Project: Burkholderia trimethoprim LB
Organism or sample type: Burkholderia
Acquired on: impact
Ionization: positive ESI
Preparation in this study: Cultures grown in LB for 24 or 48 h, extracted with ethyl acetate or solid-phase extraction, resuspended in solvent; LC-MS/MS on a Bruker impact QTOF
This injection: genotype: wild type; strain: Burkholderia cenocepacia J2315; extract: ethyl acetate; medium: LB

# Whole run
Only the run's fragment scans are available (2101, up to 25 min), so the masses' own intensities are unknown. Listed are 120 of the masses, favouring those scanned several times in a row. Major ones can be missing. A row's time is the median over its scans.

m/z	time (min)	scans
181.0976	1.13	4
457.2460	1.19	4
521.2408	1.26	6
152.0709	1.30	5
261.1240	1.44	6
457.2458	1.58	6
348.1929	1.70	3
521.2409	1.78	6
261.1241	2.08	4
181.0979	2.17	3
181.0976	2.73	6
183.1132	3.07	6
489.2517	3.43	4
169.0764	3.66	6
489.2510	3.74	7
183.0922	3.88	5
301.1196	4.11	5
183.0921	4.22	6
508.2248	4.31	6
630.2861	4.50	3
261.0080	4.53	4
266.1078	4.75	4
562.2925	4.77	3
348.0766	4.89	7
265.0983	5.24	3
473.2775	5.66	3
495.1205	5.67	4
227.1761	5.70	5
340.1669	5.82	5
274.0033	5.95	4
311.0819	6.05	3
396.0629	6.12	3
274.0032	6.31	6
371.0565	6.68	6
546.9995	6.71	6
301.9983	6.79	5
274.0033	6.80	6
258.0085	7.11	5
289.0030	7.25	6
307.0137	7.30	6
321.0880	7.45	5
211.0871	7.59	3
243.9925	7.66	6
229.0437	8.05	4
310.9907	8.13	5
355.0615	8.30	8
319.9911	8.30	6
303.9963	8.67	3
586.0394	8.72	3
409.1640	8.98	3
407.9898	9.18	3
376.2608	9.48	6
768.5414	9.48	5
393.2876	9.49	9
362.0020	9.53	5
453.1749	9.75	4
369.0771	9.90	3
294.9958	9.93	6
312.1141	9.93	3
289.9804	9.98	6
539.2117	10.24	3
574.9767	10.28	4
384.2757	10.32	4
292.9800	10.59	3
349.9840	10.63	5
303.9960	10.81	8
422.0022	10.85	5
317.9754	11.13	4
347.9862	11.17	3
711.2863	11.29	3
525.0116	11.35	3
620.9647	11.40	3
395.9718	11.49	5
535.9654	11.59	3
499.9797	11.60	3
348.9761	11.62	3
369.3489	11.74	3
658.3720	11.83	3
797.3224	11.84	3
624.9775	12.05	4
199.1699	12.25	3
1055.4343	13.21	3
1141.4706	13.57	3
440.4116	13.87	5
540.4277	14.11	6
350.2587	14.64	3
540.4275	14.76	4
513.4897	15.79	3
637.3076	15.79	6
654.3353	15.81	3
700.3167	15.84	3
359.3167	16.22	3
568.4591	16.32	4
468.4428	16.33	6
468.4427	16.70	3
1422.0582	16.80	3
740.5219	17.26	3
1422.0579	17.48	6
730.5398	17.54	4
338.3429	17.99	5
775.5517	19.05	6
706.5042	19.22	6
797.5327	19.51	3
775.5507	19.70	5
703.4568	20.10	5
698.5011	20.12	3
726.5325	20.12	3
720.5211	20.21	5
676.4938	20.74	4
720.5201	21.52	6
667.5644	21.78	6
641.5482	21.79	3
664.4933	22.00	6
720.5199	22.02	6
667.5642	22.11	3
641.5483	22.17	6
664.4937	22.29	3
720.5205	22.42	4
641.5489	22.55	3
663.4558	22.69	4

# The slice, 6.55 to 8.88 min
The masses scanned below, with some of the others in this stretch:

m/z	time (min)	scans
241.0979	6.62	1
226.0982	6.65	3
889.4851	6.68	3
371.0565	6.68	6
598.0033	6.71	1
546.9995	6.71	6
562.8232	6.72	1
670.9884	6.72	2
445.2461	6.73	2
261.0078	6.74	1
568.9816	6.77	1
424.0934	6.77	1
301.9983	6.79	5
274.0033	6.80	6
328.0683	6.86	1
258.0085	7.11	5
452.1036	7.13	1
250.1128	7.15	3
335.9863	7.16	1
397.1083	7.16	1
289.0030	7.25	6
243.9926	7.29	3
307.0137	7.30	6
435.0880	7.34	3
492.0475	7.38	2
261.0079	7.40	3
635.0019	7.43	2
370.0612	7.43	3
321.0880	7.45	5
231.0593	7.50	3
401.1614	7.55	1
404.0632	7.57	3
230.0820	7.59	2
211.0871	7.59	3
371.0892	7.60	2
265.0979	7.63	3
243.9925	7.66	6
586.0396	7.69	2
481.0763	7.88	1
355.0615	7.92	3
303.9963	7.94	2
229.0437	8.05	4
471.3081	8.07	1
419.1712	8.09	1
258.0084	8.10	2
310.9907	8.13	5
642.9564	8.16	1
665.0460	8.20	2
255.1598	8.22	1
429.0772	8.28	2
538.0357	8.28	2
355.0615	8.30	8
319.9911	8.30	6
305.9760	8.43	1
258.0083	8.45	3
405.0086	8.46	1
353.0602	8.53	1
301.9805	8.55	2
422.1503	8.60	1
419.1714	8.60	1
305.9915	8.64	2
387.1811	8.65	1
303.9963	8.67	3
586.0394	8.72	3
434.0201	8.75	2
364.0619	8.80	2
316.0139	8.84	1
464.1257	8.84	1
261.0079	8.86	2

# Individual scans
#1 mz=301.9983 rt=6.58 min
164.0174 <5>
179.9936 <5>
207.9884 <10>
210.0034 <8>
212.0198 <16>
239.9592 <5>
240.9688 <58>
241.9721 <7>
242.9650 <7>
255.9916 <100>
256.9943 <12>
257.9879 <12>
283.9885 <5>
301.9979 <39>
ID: Reads as metal adduct ion. Confidence 0.57.

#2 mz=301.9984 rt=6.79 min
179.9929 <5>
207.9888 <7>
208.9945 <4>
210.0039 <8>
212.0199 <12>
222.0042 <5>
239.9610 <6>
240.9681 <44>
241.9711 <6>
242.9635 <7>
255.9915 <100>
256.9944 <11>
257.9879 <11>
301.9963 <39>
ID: Reads as metal adduct ion. Confidence 0.57.

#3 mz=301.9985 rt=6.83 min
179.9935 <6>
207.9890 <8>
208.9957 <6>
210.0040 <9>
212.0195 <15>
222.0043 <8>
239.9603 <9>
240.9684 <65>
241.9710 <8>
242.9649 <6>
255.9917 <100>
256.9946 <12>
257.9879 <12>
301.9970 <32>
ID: Reads as metal adduct ion. Confidence 0.57.

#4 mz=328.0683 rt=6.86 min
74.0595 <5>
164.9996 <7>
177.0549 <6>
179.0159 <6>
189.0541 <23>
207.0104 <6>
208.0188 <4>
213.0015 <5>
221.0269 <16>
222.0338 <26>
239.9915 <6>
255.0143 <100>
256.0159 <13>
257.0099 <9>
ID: Likely calcium adduct ion: CaC16H18NO2S+. Confidence 0.61.

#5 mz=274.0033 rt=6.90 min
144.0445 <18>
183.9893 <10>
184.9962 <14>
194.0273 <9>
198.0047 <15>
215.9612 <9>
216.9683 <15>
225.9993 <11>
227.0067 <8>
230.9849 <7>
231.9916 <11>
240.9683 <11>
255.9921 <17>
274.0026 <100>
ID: [M+H]+ of C10H11NO2S3, probably 7-hydroxy-5,8-bis(methylsulanyl)-4H-1,4-benzothiazin-3-one, CSc1cc(O)c(SC)c2c1NC(=O)CS2. Confidence 0.71.
Peak formulas, by exact mass: 144.0445: C9H6NO+ | 183.9893: C7H6NOS2+ loss of C3H6OS | 184.9962: C7H7NOS2+• | 194.0273: C9H8NO2S+ loss of CH4S2 | 198.0047: C8H8NOS2+ loss of C2H4OS | 215.9612: C7H6NOS3+ loss of C3H6O | 216.9683: C7H7NOS3+• | 225.9993: C9H8NO2S2+ loss of CH4S | 227.0067: C9H9NO2S2+• | 230.9849: C8H9NOS3+• | 231.9916: C8H10NOS3+ loss of C2H2O | 240.9683: C9H7NOS3+• | 255.9921: C10H10NOS3+ loss of H2O | 274.0026: C10H12NO2S3+ (precursor)
Candidates for C10H11NO2S3 [M+H]+, with the chance of each: 0.71 7-hydroxy-5,8-bis(methylsulanyl)-4H-1,4-benzothiazin-3-one, CSc1cc(O)c(SC)c2c1NC(=O)CS2 | 0.29 something else

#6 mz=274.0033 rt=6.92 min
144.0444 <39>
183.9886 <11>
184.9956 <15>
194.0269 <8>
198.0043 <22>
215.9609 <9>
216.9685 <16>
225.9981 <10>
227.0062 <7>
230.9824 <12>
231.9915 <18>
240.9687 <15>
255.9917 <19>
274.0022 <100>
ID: [M+H]+ of C10H11NO2S3, probably 7-hydroxy-5,8-bis(methylsulanyl)-4H-1,4-benzothiazin-3-one, CSc1cc(O)c(SC)c2c1NC(=O)CS2. Confidence 0.70.
Peak formulas, by exact mass: 144.0444: C9H6NO+ | 183.9886: C7H6NOS2+ loss of C3H6OS | 184.9956: C7H7NOS2+• | 194.0269: C9H8NO2S+ loss of CH4S2 | 198.0043: C8H8NOS2+ loss of C2H4OS | 215.9609: C7H6NOS3+ loss of C3H6O | 216.9685: C7H7NOS3+• | 225.9981: C9H8NO2S2+ loss of CH4S | 227.0062: C9H9NO2S2+• | 231.9915: C8H10NOS3+ loss of C2H2O | 240.9687: C9H7NOS3+• | 255.9917: C10H10NOS3+ loss of H2O | 274.0022: C10H12NO2S3+ (precursor)
Candidates for C10H11NO2S3 [M+H]+, with the chance of each: 0.70 7-hydroxy-5,8-bis(methylsulanyl)-4H-1,4-benzothiazin-3-one, CSc1cc(O)c(SC)c2c1NC(=O)CS2 | 0.30 something else

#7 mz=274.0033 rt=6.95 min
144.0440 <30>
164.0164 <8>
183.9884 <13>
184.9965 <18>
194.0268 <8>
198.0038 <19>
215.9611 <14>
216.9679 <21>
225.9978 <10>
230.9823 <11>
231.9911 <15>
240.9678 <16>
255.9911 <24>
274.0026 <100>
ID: [M+H]+ of C10H11NO2S3, probably 7-hydroxy-5,8-bis(methylsulanyl)-4H-1,4-benzothiazin-3-one, CSc1cc(O)c(SC)c2c1NC(=O)CS2. Confidence 0.70.
Peak formulas, by exact mass: 144.0440: C9H6NO+ | 164.0164: C8H6NOS+ | 183.9884: C7H6NOS2+ loss of C3H6OS | 184.9965: C7H7NOS2+• | 194.0268: C9H8NO2S+ loss of CH4S2 | 198.0038: C8H8NOS2+ loss of C2H4OS | 215.9611: C7H6NOS3+ loss of C3H6O | 216.9679: C7H7NOS3+• | 231.9911: C8H10NOS3+ loss of C2H2O | 240.9678: C9H7NOS3+• | 255.9911: C10H10NOS3+ loss of H2O | 274.0026: C10H12NO2S3+ (precursor)
Candidates for C10H11NO2S3 [M+H]+, with the chance of each: 0.70 7-hydroxy-5,8-bis(methylsulanyl)-4H-1,4-benzothiazin-3-one, CSc1cc(O)c(SC)c2c1NC(=O)CS2 | 0.30 something else

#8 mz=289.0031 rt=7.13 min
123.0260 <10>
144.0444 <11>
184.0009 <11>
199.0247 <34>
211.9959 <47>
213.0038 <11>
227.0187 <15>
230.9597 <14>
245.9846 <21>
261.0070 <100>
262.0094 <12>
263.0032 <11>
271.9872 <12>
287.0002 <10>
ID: Ion C11H13O3S3+, likely [M+H]+ of C11H12O3S3; structure open. Confidence 0.83.
Peak formulas, by exact mass: 123.0260: C7H7S+ | 184.0009: C8H8OS2+• | 199.0247: C9H11OS2+ loss of C2H2O2S | 211.9959: C9H8O2S2+• | 213.0038: C9H9O2S2+ loss of C2H4OS | 227.0187: C10H11O2S2+ loss of CH2OS | 230.9597: C8H7O2S3+ loss of C3H6O | 261.0070: C10H13O2S3+ loss of CO
Candidates for C11H14O4S3 [M+H-H2O]+, with the chance of each: 0.11 CSc1c(O)c(SC)c(SC)c(O)c1CC(=O)O | 0.89 something else

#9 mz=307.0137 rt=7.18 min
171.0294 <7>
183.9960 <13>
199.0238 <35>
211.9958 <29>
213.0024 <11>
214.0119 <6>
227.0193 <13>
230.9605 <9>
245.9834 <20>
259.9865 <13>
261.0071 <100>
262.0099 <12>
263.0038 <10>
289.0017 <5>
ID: C11H14O4S3, [M+H]+, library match (level 2). SMILES CSc1c(O)c(SC)c(SC)c(O)c1CC(=O)O.
Peak formulas, by exact mass: 171.0294: C8H11S2+ | 199.0238: C9H11OS2+ | 211.9958: C9H8O2S2+• | 227.0193: C10H11O2S2+ loss of CH4O2S | 230.9605: C8H7O2S3+ loss of C3H8O2 | 245.9834: C9H10O2S3+• | 261.0071: C10H13O2S3+ loss of CH2O2 | 289.0017: C11H13O3S3+ loss of H2O

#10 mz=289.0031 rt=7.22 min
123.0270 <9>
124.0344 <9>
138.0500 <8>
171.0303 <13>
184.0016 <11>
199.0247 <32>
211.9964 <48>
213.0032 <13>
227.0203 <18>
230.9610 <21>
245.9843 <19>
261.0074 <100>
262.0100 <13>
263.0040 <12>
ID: Comes out with scan 9, and the two masses fit one molecule, C11H14O4S3, as [M+H]+ there and [M+H-H2O]+ here. That would make the ion C11H13O3S3+.
Peak formulas, by exact mass: 123.0270: C7H7S+ | 171.0303: C8H11S2+ | 184.0016: C8H8OS2+• | 199.0247: C9H11OS2+ loss of C2H2O2S | 211.9964: C9H8O2S2+• | 213.0032: C9H9O2S2+ loss of C2H4OS | 227.0203: C10H11O2S2+ loss of CH2OS | 230.9610: C8H7O2S3+ loss of C3H6O | 245.9843: C9H10O2S3+• | 261.0074: C10H13O2S3+ loss of CO
Candidates for C11H14O4S3 [M+H-H2O]+, with the chance of each: 0.11 CSc1c(O)c(SC)c(SC)c(O)c1CC(=O)O | 0.89 something else

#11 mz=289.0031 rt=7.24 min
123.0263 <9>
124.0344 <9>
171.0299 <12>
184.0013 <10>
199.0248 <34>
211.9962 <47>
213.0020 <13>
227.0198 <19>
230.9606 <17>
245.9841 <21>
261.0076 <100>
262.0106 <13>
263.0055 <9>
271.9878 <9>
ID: Comes out with scan 9, and together they fit one molecule, C11H14O4S3, as [M+H]+ there and [M+H-H2O]+ here. The ion is then C11H13O3S3+.
Peak formulas, by exact mass: 123.0263: C7H7S+ | 171.0299: C8H11S2+ | 199.0248: C9H11OS2+ loss of C2H2O2S | 211.9962: C9H8O2S2+• | 227.0198: C10H11O2S2+ loss of CH2OS | 230.9606: C8H7O2S3+ loss of C3H6O | 245.9841: C9H10O2S3+• | 261.0076: C10H13O2S3+ loss of CO
Candidates for C11H14O4S3 [M+H-H2O]+, with the chance of each: 0.11 CSc1c(O)c(SC)c(SC)c(O)c1CC(=O)O | 0.89 something else

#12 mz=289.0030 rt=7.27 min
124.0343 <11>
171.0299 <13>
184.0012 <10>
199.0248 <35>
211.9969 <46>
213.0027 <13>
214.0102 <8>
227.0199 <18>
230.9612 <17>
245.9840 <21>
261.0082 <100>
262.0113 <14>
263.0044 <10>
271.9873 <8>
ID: Elutes with scan 9, and the two masses fit one molecule, C11H14O4S3, as [M+H]+ there and [M+H-H2O]+ here. So this ion is probably C11H13O3S3+.

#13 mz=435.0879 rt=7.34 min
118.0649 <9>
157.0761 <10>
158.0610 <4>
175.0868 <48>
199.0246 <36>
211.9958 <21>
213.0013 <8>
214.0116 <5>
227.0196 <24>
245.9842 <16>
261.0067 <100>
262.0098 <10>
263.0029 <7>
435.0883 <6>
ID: Small ions: 157.0761 C10H9N2+, 118.0649 C8H8N+.

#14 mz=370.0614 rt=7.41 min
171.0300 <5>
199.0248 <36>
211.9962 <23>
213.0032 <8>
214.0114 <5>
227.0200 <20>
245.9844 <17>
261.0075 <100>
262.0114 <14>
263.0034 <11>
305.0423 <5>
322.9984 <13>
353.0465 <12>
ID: No annotation.

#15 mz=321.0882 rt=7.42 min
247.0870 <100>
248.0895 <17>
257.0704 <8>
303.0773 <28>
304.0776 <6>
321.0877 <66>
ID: Ion C18H13N2O4+, likely [M+H]+ of C18H12N2O4; structure open. Confidence 0.73.
Peak formulas, by exact mass: 247.0870: C16H11N2O+ loss of C2H2O3 | 257.0704: C17H9N2O+ loss of CH2O2 + H2O | 321.0877: C18H13N2O4+ (precursor)

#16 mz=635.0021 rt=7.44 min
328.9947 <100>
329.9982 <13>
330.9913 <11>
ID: Tentative formulas, best first: C13H21N2O23P2+, score 0.10.

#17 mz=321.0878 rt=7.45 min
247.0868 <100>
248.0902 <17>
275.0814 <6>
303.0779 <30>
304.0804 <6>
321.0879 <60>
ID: Ion C18H13N2O4+, likely [M+H]+ of C18H12N2O4; structure open. Confidence 0.73.
Peak formulas, by exact mass: 247.0868: C16H11N2O+ loss of C2H2O3 | 275.0814: C17H11N2O2+ loss of CH2O2 | 321.0879: C18H13N2O4+ (precursor)

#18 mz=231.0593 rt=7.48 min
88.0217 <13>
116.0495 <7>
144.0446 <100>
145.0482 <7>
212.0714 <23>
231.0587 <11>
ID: [M+H]+ of C12H10N2OS; best candidate, uncertain: 3-(4,5-dihydro-1,3-thiazole-2-carbonyl)-1H-indole, O=C(C1=NCCS1)c1c[nH]c2ccccc12. Confidence 0.55. Likely class: Indoles and derivatives.
Peak formulas, by exact mass: 88.0217: C3H6NS+ | 116.0495: C8H6N+ | 144.0446: C9H6NO+ loss of C3H5NS | 231.0587: C12H11N2OS+ (precursor)
Candidates for C12H10N2OS [M+H]+, with the chance of each: 0.55 3-(4,5-dihydro-1,3-thiazole-2-carbonyl)-1H-indole, O=C(C1=NCCS1)c1c[nH]c2ccccc12 | 0.45 something else

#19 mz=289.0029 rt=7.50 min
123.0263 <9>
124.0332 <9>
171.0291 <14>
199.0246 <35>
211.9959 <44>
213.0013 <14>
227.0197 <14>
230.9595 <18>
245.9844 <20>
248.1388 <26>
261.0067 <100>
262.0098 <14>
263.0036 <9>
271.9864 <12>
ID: This mass peaks at the same time as that of scan 9, and the two masses fit one molecule, C11H14O4S3, as [M+H]+ there and [M+H-H2O]+ here. The ion is then C11H13O3S3+.
Peak formulas, by exact mass: 123.0263: C7H7S+ | 171.0291: C8H11S2+ | 199.0246: C9H11OS2+ loss of C2H2O2S | 211.9959: C9H8O2S2+• | 227.0197: C10H11O2S2+ loss of CH2OS | 230.9595: C8H7O2S3+ loss of C3H6O | 245.9844: C9H10O2S3+• | 261.0067: C10H13O2S3+ loss of CO
Candidates for C11H14O4S3 [M+H-H2O]+, with the chance of each: 0.11 CSc1c(O)c(SC)c(SC)c(O)c1CC(=O)O | 0.89 something else

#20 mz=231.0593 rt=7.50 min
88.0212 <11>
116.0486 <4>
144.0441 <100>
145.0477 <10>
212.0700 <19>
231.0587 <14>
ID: [M+H]+ of C12H10N2OS; best candidate, uncertain: 3-(4,5-dihydro-1,3-thiazole-2-carbonyl)-1H-indole, O=C(C1=NCCS1)c1c[nH]c2ccccc12. Confidence 0.55. Likely class: Indoles and derivatives.
Peak formulas, by exact mass: 88.0212: C3H6NS+ | 116.0486: C8H6N+ | 144.0441: C9H6NO+ loss of C3H5NS | 231.0587: C12H11N2OS+ (precursor)
Candidates for C12H10N2OS [M+H]+, with the chance of each: 0.55 3-(4,5-dihydro-1,3-thiazole-2-carbonyl)-1H-indole, O=C(C1=NCCS1)c1c[nH]c2ccccc12 | 0.45 something else

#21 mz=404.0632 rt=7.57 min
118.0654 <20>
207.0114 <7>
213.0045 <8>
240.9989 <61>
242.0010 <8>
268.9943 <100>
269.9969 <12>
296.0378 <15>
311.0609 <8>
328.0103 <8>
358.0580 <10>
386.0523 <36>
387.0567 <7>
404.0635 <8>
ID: Tentative composition C19H18NO5S2+. Confidence 0.66.
Peak formulas, by exact mass: 118.0654: C8H8N+ | 207.0114: C10H7O3S+ | 213.0045: C9H9O2S2+ | 240.9989: C10H9O3S2+ | 268.9943: C11H9O4S2+ | 296.0378: C16H10NO3S+ | 328.0103: C16H10NO3S2+ loss of C3H8O2 | 386.0523: C19H16NO4S2+ loss of H2O | 404.0635: C19H18NO5S2+ (precursor)

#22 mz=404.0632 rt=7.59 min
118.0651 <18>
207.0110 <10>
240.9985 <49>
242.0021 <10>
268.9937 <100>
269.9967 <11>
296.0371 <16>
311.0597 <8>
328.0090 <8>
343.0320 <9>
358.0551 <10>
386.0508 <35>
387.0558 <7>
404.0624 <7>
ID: Tentative composition C19H18NO5S2+. Confidence 0.66.
Peak formulas, by exact mass: 118.0651: C8H8N+ | 207.0110: C10H7O3S+ | 240.9985: C10H9O3S2+ | 268.9937: C11H9O4S2+ | 296.0371: C16H10NO3S+ | 328.0090: C16H10NO3S2+ loss of C3H8O2 | 386.0508: C19H16NO4S2+ loss of H2O | 404.0624: C19H18NO5S2+ (precursor)

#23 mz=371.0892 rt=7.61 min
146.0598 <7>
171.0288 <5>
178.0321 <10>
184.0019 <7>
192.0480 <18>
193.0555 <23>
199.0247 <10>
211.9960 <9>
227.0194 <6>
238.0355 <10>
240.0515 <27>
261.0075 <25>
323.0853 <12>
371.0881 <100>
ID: Neutral losses: CH4S to 323.0853. Small ions: 171.0288 C7H7O5+.

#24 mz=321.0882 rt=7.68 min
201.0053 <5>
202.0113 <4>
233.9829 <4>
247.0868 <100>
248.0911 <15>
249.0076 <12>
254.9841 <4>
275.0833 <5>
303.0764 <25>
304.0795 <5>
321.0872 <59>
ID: Neutral losses: H2O to 303.0764, C2H2O3 to 247.0868.

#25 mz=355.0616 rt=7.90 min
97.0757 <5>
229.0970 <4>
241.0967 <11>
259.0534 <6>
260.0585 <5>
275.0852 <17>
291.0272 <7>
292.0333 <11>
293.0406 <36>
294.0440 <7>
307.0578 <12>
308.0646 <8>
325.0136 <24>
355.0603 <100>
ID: Ion C15H19N2O2S3+, likely [M+H]+ of C15H18N2O2S3; structure open. Confidence 0.75.
Peak formulas, by exact mass: 97.0757: C5H9N2+ | 259.0534: C13H11N2O2S+ | 275.0852: C14H15N2O2S+ loss of CH4S2 | 292.0333: C13H12N2O2S2+• | 293.0406: C13H13N2O2S2+ loss of C2H6S | 307.0578: C14H15N2O2S2+ loss of CH4S | 308.0646: C14H16N2O2S2+• | 325.0136: C13H13N2O2S3+ loss of C2H6 | 355.0603: C15H19N2O2S3+ (precursor)

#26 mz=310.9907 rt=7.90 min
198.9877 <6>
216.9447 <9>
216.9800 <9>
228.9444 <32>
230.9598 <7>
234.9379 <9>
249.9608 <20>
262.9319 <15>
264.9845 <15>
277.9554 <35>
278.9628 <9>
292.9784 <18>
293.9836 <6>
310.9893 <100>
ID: Reads as inorganic or metal-containing ion. Confidence 0.80.

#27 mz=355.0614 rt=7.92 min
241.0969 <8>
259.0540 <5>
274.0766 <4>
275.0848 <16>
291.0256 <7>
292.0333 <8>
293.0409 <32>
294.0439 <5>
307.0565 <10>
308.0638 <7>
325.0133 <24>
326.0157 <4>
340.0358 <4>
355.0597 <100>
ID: Ion C15H19N2O2S3+, likely [M+H]+ of C15H18N2O2S3; structure open. Confidence 0.75.
Peak formulas, by exact mass: 259.0540: C13H11N2O2S+ | 274.0766: C14H14N2O2S+• | 275.0848: C14H15N2O2S+ loss of CH4S2 | 291.0256: C13H11N2O2S2+ | 292.0333: C13H12N2O2S2+• | 293.0409: C13H13N2O2S2+ loss of C2H6S | 307.0565: C14H15N2O2S2+ loss of CH4S | 308.0638: C14H16N2O2S2+• | 325.0133: C13H13N2O2S3+ loss of C2H6 | 340.0358: C14H16N2O2S3+• | 355.0597: C15H19N2O2S3+ (precursor)

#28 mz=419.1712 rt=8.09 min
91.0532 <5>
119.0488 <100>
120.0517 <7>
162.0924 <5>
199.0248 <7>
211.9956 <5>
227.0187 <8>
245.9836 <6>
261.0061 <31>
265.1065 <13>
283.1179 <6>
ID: Ion C22H27O8+, likely [M+H]+ of C22H26O8; structure open. Confidence 0.89.
Peak formulas, by exact mass: 91.0532: C7H7+ | 119.0488: C8H7O+ | 227.0187: C9H7O7+ | 265.1065: C14H17O5+ | 283.1179: C14H19O6+

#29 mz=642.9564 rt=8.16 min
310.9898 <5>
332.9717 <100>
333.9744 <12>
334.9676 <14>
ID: Reads as inorganic or metal-containing ion. Confidence 0.80.

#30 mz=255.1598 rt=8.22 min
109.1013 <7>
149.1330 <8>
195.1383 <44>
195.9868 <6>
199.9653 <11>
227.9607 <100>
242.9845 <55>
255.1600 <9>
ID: Ion formula C14H23O4+; adduct and structure open. This scan alone may not settle the call. Much of the strong signal is not assigned to this ion.

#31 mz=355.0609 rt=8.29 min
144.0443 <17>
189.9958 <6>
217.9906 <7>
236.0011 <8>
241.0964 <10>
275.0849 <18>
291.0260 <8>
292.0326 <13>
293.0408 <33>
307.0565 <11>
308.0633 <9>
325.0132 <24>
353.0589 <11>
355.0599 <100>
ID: Ion C15H19N2O2S3+, likely [M+H]+ of C15H18N2O2S3; structure open. Confidence 0.73.
Peak formulas, by exact mass: 144.0443: C9H6NO+ | 275.0849: C14H15N2O2S+ loss of CH4S2 | 291.0260: C13H11N2O2S2+ | 292.0326: C13H12N2O2S2+• | 293.0408: C13H13N2O2S2+ loss of C2H6S | 307.0565: C14H15N2O2S2+ loss of CH4S | 325.0132: C13H13N2O2S3+ loss of C2H6 | 355.0599: C15H19N2O2S3+ (precursor)

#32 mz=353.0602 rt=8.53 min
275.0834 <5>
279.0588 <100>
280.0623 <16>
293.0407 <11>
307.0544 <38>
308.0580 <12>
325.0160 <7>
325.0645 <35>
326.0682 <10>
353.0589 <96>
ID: Neutral losses: CO to 325.0645, CH2O2 to 307.0544, C2H2O3 to 279.0588. Tentative formulas, best first: C12H14N2NaO9+, score 0.72. The first would be C12H14N2O9 as [M+Na]+. If C12H14N2NaO9+: peaks explained: 325.0645 C11H14N2NaO8+, 307.0544 C11H12N2NaO7+, 293.0407 C12H9N2O7+, 279.0588 C10H12N2NaO6+.

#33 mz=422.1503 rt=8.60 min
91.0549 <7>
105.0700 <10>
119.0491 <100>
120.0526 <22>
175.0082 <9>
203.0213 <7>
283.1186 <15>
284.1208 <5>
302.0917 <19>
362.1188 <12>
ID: Small ions: 105.0700 C8H9+.

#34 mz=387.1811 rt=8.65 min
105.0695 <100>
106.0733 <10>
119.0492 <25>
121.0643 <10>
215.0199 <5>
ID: [M+H]+ of C22H26O6; best candidate, uncertain: Cc1ccc(C2OC3COC(c4ccc(C)cc4)OC3C(C(O)CO)O2)cc1. Confidence 0.51.
Peak formulas, by exact mass: 105.0695: C8H9+ | 119.0492: C8H7O+ | 121.0643: C8H9O+
Candidates for C22H26O6 [M+H]+, with the chance of each: 0.51 Cc1ccc(C2OC3COC(c4ccc(C)cc4)OC3C(C(O)CO)O2)cc1 | 0.05 Cc1ccc(C2OCC(C3OC(c4ccc(C)cc4)OC3C(O)CO)O2)cc1 | 0.04 Cc1ccc(C2OCC(C(O)C(O)C3COC(c4ccc(C)cc4)O3)O2)cc1 | 0.40 something else

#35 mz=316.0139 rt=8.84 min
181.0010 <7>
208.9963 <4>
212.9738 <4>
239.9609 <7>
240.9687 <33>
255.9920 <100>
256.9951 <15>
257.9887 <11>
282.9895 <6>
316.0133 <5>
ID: Tentative composition C12H14NO3S3+. Confidence 0.59.
Peak formulas, by exact mass: 239.9609: C9H6NOS3+ loss of C3H8O2 | 240.9687: C9H7NOS3+• | 255.9920: C10H10NOS3+ loss of C2H4O2 | 316.0133: C12H14NO3S3+ (precursor)

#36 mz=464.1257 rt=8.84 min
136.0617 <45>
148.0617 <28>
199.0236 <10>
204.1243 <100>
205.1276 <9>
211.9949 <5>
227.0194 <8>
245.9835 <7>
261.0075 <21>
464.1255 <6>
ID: Small ions: 148.0617 C6H6N5+, 136.0617 C5H6N5+.

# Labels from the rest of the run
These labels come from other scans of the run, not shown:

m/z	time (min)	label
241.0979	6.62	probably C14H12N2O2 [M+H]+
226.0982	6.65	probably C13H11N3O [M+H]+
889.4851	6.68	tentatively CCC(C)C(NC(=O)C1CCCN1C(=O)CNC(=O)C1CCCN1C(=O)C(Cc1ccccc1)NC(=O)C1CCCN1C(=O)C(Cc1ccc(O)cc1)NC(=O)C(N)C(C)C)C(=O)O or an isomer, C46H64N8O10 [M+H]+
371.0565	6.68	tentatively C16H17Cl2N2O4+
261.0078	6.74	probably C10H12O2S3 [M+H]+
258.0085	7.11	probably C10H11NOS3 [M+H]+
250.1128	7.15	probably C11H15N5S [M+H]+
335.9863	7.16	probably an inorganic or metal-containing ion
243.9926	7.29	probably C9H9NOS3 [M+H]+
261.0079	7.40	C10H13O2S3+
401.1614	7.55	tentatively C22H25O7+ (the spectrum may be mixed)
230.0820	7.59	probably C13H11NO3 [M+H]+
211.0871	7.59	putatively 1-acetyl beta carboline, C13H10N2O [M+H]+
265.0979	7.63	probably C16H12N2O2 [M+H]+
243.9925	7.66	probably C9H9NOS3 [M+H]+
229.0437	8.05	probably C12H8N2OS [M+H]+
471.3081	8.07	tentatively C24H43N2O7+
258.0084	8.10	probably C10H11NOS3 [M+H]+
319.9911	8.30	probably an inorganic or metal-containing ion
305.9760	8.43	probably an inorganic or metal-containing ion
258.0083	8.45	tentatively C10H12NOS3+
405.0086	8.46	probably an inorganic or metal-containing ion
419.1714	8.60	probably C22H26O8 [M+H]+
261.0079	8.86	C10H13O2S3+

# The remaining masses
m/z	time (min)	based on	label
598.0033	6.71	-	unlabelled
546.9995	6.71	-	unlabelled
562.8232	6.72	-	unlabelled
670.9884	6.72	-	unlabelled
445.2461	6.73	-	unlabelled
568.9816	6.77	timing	probably [2M+Na]+ of the molecule that gives 274.0033 (C10H11NO2S3)
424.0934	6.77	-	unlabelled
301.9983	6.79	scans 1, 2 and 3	probably a metal adduct ion
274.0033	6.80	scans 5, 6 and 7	likely 7-hydroxy-5,8-bis(methylsulanyl)-4H-1,4-benzothiazin-3-one, C10H11NO2S3 [M+H]+
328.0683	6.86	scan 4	probably a calcium adduct ion
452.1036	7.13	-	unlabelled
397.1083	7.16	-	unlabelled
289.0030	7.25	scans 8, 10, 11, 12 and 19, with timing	probably [M+H-H2O]+ of the molecule that gives 307.0137 (putatively CSc1c(O)c(SC)c(SC)c(O)c1CC(=O)O)
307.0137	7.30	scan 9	putatively CSc1c(O)c(SC)c(SC)c(O)c1CC(=O)O, C11H14O4S3 [M+H]+
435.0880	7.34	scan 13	unlabelled
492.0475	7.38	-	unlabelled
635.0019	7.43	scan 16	unlabelled
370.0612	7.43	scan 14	unlabelled
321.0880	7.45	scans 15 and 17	probably C18H12N2O4 [M+H]+
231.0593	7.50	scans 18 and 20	tentatively 3-(4,5-dihydro-1,3-thiazole-2-carbonyl)-1H-indole, C12H10N2OS [M+H]+
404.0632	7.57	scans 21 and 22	tentatively C19H18NO5S2+
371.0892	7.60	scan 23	unlabelled
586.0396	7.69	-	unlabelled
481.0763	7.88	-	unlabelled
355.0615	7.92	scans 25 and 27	probably C15H18N2O2S3 [M+H]+
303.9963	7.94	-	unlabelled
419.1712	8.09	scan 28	probably C22H26O8 [M+H]+
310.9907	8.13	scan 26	probably an inorganic or metal-containing ion
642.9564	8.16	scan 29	probably an inorganic or metal-containing ion
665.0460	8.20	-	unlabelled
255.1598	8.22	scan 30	probably C14H23O4+ (the spectrum may be mixed)
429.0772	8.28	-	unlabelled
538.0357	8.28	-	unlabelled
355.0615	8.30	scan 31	probably C15H18N2O2S3 [M+H]+
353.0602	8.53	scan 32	unlabelled
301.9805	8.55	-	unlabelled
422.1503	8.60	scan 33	unlabelled
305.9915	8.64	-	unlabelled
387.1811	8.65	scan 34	tentatively Cc1ccc(C2OC3COC(c4ccc(C)cc4)OC3C(C(O)CO)O2)cc1, C22H26O6 [M+H]+
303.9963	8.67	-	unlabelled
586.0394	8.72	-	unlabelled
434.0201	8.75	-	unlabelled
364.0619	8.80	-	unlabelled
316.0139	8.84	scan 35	tentatively C12H14NO3S3+
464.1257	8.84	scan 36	unlabelled

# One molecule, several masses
- At 6.80 min, 2 masses probably come from one molecule, likely 7-hydroxy-5,8-bis(methylsulanyl)-4H-1,4-benzothiazin-3-one (C10H11NO2S3): 274.0033 [M+H]+ and 568.9816 [2M+Na]+.
- At 7.30 min, 2 masses probably come from one molecule, putatively CSc1c(O)c(SC)c(SC)c(O)c1CC(=O)O (C11H14O4S3): 307.0137 [M+H]+ and 289.0030 [M+H-H2O]+.